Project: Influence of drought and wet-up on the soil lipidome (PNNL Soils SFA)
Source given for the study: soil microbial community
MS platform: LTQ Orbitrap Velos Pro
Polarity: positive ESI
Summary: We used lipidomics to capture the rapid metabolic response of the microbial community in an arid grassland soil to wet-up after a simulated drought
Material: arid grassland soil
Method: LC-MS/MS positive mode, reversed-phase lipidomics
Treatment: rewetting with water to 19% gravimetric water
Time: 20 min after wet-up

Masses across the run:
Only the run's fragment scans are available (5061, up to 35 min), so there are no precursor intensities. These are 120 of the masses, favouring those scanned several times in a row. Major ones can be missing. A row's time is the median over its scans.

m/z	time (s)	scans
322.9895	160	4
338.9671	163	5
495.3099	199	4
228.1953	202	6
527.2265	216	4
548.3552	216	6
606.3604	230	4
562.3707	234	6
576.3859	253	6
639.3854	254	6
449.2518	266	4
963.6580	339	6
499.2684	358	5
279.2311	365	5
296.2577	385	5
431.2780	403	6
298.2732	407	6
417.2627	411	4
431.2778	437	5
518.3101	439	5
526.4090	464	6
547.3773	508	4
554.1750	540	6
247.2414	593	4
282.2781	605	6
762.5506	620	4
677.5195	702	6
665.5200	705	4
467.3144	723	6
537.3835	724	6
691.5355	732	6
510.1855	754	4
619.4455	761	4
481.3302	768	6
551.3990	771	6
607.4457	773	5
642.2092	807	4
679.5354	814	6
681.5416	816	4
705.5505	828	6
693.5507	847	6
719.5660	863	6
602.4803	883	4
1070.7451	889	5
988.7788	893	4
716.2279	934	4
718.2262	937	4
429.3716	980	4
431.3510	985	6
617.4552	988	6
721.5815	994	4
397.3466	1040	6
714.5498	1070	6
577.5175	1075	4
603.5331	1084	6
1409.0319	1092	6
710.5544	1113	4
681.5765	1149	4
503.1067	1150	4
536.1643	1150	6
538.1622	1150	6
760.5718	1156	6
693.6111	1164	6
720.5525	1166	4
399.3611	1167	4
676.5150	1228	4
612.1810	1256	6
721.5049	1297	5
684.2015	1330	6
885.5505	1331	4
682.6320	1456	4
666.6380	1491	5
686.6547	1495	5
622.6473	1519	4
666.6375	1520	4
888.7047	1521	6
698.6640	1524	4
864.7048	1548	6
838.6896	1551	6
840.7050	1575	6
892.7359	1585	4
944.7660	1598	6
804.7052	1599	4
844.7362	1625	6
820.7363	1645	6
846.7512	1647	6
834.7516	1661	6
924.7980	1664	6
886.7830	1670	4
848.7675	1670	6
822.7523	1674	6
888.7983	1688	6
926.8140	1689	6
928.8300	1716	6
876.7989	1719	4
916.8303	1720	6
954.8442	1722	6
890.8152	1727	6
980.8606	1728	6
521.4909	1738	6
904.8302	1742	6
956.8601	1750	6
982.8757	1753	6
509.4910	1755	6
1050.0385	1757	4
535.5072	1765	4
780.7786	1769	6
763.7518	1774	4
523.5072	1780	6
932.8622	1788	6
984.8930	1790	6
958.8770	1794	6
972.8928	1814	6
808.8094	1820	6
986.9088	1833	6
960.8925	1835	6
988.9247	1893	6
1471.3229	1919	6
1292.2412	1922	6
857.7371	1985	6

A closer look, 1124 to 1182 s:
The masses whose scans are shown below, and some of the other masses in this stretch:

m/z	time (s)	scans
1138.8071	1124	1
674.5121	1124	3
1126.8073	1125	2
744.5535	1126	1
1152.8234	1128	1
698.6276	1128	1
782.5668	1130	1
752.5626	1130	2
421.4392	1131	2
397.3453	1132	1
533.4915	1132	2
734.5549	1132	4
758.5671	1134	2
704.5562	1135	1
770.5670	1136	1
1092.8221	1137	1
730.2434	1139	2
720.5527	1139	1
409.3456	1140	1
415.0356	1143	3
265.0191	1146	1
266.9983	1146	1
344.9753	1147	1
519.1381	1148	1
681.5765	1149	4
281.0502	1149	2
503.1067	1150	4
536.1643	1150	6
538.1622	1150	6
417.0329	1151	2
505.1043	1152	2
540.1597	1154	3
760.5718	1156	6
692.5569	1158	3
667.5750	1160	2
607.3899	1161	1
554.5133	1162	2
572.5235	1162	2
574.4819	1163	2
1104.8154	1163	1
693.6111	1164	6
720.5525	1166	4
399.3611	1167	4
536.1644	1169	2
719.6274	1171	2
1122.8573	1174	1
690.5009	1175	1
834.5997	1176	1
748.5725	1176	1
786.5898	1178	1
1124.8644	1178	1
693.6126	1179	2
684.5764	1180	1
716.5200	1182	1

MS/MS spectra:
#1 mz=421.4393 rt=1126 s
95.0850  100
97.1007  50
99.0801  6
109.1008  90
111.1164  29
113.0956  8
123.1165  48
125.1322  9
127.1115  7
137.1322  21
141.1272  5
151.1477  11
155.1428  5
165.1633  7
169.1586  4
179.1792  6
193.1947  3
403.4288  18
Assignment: C29H57O+; most likely C29H56O as [M+H]+. No structure assigned.
Structure candidates for C29H56O [M+H]+, most likely first: nonacos-10-en-2-one, CCCCCCCCCCCCCCCCCCC=CCCCCCCCC(C)=O 18%; not listed 82%
Peak assignments: 95.0850 = C7H11+; 97.1007 = C7H13+; 99.0801 = C6H11O+; 109.1008 = C8H13+; 111.1164 = C8H15+; 113.0956 = C7H13O+; 123.1165 = C9H15+; 125.1322 = C9H17+; 127.1115 = C8H15O+; 137.1322 = C10H17+; 141.1272 = C9H17O+; 151.1477 = C11H19+; 155.1428 = C10H19O+; 165.1633 = C12H21+; 179.1792 = C13H23+; 403.4288 = C29H55+ (H2O lost)

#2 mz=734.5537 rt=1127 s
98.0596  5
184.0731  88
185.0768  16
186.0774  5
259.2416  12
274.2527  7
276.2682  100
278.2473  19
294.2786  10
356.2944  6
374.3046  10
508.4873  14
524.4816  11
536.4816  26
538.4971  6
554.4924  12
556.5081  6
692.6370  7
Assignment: Neutral losses: C6H12O6 to 554.4924. Low-mass fragments fit 98.0596 C5H8NO+.

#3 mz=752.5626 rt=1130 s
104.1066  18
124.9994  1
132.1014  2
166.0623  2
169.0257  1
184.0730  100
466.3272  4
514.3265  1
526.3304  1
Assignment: Ranked ion formulas (unconfirmed): C41H79NNaO9+, score 0.56. If right, neutral C41H79NO9, [M+Na]+. Low-mass fragments fit 104.1066 C5H14NO+. Commonly read as 104.1066 (choline), though other structures fit.

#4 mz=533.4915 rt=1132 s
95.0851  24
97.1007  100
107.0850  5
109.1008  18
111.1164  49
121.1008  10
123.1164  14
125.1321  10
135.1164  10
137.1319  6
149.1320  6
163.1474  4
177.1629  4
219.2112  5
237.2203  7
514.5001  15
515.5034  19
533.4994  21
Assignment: Ion formula probably C35H65O3+.
Peak assignments: 95.0851 = C7H11+; 97.1007 = C7H13+; 107.0850 = C8H11+; 109.1008 = C8H13+; 111.1164 = C8H15+; 121.1008 = C9H13+; 123.1164 = C9H15+; 125.1321 = C9H17+; 135.1164 = C10H15+; 137.1319 = C10H17+; 149.1320 = C11H17+; 163.1474 = C12H19+; 237.2203 = C16H29O+

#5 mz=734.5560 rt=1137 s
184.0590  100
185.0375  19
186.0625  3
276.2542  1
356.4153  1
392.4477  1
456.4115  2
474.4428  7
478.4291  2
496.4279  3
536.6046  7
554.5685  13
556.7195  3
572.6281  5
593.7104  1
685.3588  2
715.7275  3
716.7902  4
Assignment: Tentatively the lipid HexCer 37:5;O2 (C43H75NO8, [M+H]+). This scan alone may not settle the call.
Peak assignments: 184.0590 = C8H10NO4+

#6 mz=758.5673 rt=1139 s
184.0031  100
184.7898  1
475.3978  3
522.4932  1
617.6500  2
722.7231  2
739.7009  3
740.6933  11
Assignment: Probably PC 34:2, C42H80NO8P, as [M+H]+.

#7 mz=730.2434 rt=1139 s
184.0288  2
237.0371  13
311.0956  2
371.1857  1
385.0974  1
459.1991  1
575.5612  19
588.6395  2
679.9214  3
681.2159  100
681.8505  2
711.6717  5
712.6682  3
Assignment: Ranked ion formulas (unconfirmed): C34H40N3O15+, score 0.12.

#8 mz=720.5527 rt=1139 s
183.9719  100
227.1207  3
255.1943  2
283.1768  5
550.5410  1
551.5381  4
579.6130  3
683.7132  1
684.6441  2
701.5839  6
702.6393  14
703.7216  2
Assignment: Ion formula probably C39H79NO8P+. This scan alone may not settle the call. Much of the strong signal is not assigned to this ion.

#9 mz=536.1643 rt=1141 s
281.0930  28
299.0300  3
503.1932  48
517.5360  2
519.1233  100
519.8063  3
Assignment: Likely siloxane background ion. This scan alone may not settle the call.

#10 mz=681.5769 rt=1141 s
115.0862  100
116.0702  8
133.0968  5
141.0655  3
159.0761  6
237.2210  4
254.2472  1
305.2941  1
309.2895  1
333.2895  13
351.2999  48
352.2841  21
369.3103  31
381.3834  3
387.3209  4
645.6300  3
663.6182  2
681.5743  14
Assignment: [M+H]+ of C40H76N2O6; a weak lead is CCCCCCCCCCCCCC(CC(=O)NC(CCCN)C(=O)O)OC(=O)CC(O)CCCCCCCC1CC1CCCCCC or something close to it. Likely class: Carboxylic acids and derivatives.
Peak assignments: 115.0862 = C5H11N2O+; 116.0702 = C5H10NO2+; 133.0968 = C5H13N2O2+; 159.0761 = C6H11N2O3+; 333.2895 = C21H37N2O+; 351.2999 = C21H39N2O2+; 352.2841 = C21H38NO3+; 369.3103 = C21H41N2O3+; 681.5743 = C40H77N2O6+ precursor

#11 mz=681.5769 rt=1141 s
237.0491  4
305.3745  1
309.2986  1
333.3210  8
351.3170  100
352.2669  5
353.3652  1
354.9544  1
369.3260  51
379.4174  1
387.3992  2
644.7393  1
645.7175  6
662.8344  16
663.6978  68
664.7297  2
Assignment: Ion formula C40H77N2O6+; adduct and structure open. This scan alone may not settle the call. Much of the strong signal is not assigned to this ion.

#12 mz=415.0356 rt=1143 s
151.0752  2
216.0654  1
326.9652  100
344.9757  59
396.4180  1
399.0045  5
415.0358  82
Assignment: Likely inorganic or metal-containing ion.

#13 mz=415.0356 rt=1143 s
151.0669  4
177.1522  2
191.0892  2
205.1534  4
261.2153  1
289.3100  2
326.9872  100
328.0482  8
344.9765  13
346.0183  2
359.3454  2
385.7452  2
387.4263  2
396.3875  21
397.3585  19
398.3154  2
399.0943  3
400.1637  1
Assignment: Likely inorganic or metal-containing ion. This scan alone may not settle the call.

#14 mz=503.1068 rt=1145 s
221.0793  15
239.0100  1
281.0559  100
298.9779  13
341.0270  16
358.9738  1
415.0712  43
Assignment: Likely siloxane background ion. This scan alone may not settle the call.

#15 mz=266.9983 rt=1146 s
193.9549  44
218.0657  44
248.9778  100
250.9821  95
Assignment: Likely inorganic or metal-containing ion.

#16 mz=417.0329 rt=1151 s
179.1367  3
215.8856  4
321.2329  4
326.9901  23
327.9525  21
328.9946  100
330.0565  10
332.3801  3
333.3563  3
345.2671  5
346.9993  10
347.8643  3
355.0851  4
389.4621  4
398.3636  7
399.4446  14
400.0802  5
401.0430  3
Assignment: Likely inorganic or metal-containing ion. This scan alone may not settle the call.

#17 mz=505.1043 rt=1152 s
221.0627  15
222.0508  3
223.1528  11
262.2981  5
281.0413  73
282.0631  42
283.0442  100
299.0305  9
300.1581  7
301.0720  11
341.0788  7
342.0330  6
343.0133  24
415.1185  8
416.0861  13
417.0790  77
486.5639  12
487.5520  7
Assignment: Likely siloxane background ion. This scan alone may not settle the call.

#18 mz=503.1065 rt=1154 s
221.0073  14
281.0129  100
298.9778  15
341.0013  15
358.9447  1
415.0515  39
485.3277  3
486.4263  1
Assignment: Likely siloxane background ion. This scan alone may not settle the call.

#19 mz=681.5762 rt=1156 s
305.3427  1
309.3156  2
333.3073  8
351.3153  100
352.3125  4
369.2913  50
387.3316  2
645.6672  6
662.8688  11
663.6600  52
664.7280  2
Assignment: Ion formula C40H77N2O6+; adduct and structure open. This scan alone may not settle the call.

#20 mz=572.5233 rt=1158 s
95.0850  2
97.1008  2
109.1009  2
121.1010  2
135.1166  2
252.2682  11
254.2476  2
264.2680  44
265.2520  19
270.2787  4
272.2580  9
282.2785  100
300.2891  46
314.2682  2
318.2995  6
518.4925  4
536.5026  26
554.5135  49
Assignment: Tentatively the lipid Cer 34:0;O4 (C34H69NO5, [M+H]+).
Peak assignments: 252.2682 = C17H34N+; 264.2680 = C18H34N+; 265.2520 = C18H33O+; 270.2787 = C17H36NO+; 272.2580 = C16H34NO2+; 282.2785 = C18H36NO+; 300.2891 = C18H38NO2+; 318.2995 = C18H40NO3+; 536.5026 = C34H66NO3+ (2 H2O lost); 554.5135 = C34H68NO4+ (H2O lost)

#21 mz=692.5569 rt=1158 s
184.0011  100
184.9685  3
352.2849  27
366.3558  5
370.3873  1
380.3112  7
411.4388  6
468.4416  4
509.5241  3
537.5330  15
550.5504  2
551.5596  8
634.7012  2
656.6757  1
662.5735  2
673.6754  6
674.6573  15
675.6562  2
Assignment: Ion formula probably C38H79NO7P+. This scan alone may not settle the call.

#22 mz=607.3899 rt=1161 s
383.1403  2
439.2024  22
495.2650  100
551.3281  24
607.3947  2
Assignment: C38H56O4P+; most likely C38H55O4P as [M+H]+. No structure assigned. Likely class: Organic phosphoric acids and derivatives.
Structure candidates for C38H55O4P [M+H]+, most likely first: CC(C)(C)c1ccc(OP(=O)(Oc2ccc(C(C)(C)C)cc2C(C)(C)C)Oc2ccc(C(C)(C)C)cc2C(C)(C)C)cc1 (in silico) 16%; (2-tert-butylphenyl) bis(2,4-ditert-butylphenyl) phosphate, CC(C)(C)c1ccc(OP(=O)(Oc2ccccc2C(C)(C)C)Oc2ccc(C(C)(C)C)cc2C(C)(C)C)c(C(C)(C)C)c1 4%; not listed 80%
Peak assignments: 439.2024 = C26H32O4P+; 495.2650 = C30H40O4P+; 551.3281 = C34H48O4P+ (C4H8 lost); 607.3947 = C38H56O4P+ precursor

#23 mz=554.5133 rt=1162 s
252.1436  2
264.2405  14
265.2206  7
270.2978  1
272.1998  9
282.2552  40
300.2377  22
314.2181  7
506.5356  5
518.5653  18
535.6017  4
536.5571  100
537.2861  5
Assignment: Appears at about the same time as scan 20, and the two masses fit one molecule, C34H69NO5, as [M+H]+ there and [M+H-H2O]+ here. The ion is then C34H68NO4+.

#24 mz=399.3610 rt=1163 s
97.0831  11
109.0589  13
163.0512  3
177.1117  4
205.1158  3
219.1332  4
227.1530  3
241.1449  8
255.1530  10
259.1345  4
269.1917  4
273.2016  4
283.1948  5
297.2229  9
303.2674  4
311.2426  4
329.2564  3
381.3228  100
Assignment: Ion formula C28H47O+; adduct and structure open. This scan alone may not settle the call. Much of the strong signal is not assigned to this ion.

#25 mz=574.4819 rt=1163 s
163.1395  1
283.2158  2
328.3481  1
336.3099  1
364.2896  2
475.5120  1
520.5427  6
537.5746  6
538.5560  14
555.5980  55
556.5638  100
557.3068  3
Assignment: Ion formula probably C36H64NO4+. This scan alone may not settle the call. Much of the strong signal is not assigned to this ion.

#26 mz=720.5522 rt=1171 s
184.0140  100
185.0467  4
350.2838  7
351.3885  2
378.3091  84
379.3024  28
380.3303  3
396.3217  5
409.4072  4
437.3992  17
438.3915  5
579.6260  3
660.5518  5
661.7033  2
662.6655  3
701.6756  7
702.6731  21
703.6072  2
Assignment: Ion formula C39H79NO8P+; adduct and structure open. This scan alone may not settle the call.

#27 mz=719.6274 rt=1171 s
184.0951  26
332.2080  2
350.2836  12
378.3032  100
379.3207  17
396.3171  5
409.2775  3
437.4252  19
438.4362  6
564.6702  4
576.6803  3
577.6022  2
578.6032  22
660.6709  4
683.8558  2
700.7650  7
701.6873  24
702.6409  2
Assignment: Ion formula probably C44H83N2O5+. This scan alone may not settle the call.
Peak assignments: 350.2836 = C25H36N+; 378.3032 = C26H38N2+•; 379.3207 = C24H43O3+

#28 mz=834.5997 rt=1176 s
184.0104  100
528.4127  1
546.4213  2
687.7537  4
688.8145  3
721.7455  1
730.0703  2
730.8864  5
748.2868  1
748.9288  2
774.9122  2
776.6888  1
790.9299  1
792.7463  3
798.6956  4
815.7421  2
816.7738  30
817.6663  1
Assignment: Ion formula probably C48H85NO8P+. This scan alone may not settle the call.

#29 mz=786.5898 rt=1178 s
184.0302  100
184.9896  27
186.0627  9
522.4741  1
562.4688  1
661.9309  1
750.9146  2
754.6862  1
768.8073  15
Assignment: Tentatively the lipid PC 36:3 (C44H82NO8P, [M+H]+). What was isolated is the M+2 isotope of that ion.

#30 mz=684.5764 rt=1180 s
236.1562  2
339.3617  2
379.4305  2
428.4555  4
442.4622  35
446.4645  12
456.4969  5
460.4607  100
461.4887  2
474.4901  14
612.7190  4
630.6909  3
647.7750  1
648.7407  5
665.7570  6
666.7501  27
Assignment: C40H78NO7+; most likely C40H77NO7 as [M+H]+. No structure assigned. Likely class: Glycerolipids. This scan alone may not settle the call.
Peak assignments: 442.4622 = C28H60NO2+

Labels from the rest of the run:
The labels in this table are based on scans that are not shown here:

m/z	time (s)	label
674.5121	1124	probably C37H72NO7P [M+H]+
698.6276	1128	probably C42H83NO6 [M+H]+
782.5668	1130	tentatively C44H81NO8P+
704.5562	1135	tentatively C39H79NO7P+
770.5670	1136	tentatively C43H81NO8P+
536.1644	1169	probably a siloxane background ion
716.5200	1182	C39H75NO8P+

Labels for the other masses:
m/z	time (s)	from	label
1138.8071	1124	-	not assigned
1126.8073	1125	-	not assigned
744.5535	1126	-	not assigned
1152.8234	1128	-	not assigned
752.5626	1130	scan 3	not assigned
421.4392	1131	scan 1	probably C29H56O [M+H]+
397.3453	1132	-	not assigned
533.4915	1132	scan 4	tentatively C35H65O3+
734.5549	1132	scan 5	tentatively HexCer 37:5;O2, C43H75NO8 [M+H]+
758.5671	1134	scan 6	likely PC 34:2, C42H80NO8P [M+H]+
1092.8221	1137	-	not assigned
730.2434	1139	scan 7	not assigned
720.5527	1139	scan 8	tentatively C39H79NO8P+ (the spectrum may be mixed)
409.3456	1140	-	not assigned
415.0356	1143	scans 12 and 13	probably an inorganic or metal-containing ion
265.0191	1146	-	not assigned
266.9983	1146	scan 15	probably an inorganic or metal-containing ion
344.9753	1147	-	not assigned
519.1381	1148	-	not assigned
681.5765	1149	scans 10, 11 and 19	tentatively CCCCCCCCCCCCCC(CC(=O)NC(CCCN)C(=O)O)OC(=O)CC(O)CCCCCCCC1CC1CCCCCC or an isomer, C40H76N2O6 [M+H]+
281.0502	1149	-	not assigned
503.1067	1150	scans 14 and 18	probably a siloxane background ion
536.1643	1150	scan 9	probably a siloxane background ion
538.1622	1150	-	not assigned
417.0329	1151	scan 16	probably an inorganic or metal-containing ion
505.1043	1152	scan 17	probably a siloxane background ion
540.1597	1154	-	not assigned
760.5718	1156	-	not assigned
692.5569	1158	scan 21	tentatively C38H79NO7P+
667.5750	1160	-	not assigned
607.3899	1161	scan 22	probably C38H55O4P [M+H]+
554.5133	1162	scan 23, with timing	probably [M+H-H2O]+ of the molecule that gives 572.5235 (tentatively Cer 34:0;O4)
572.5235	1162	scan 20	tentatively Cer 34:0;O4, C34H69NO5 [M+H]+
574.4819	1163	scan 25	tentatively C36H64NO4+ (the spectrum may be mixed)
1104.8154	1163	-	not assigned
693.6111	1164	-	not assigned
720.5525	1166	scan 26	probably C39H79NO8P+
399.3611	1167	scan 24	probably C28H47O+ (the spectrum may be mixed)
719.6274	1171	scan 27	tentatively C44H83N2O5+
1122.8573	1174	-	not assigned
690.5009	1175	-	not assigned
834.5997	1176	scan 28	tentatively C48H85NO8P+
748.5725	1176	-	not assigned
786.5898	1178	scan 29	perhaps an isotope peak of C44H83NO8P+
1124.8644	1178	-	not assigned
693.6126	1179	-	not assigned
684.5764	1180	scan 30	probably C40H77NO7 [M+H]+

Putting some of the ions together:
- At 1162 s, 2 masses probably come from one molecule, tentatively Cer 34:0;O4 (C34H69NO5): 572.5235 [M+H]+ and 554.5133 [M+H-H2O]+.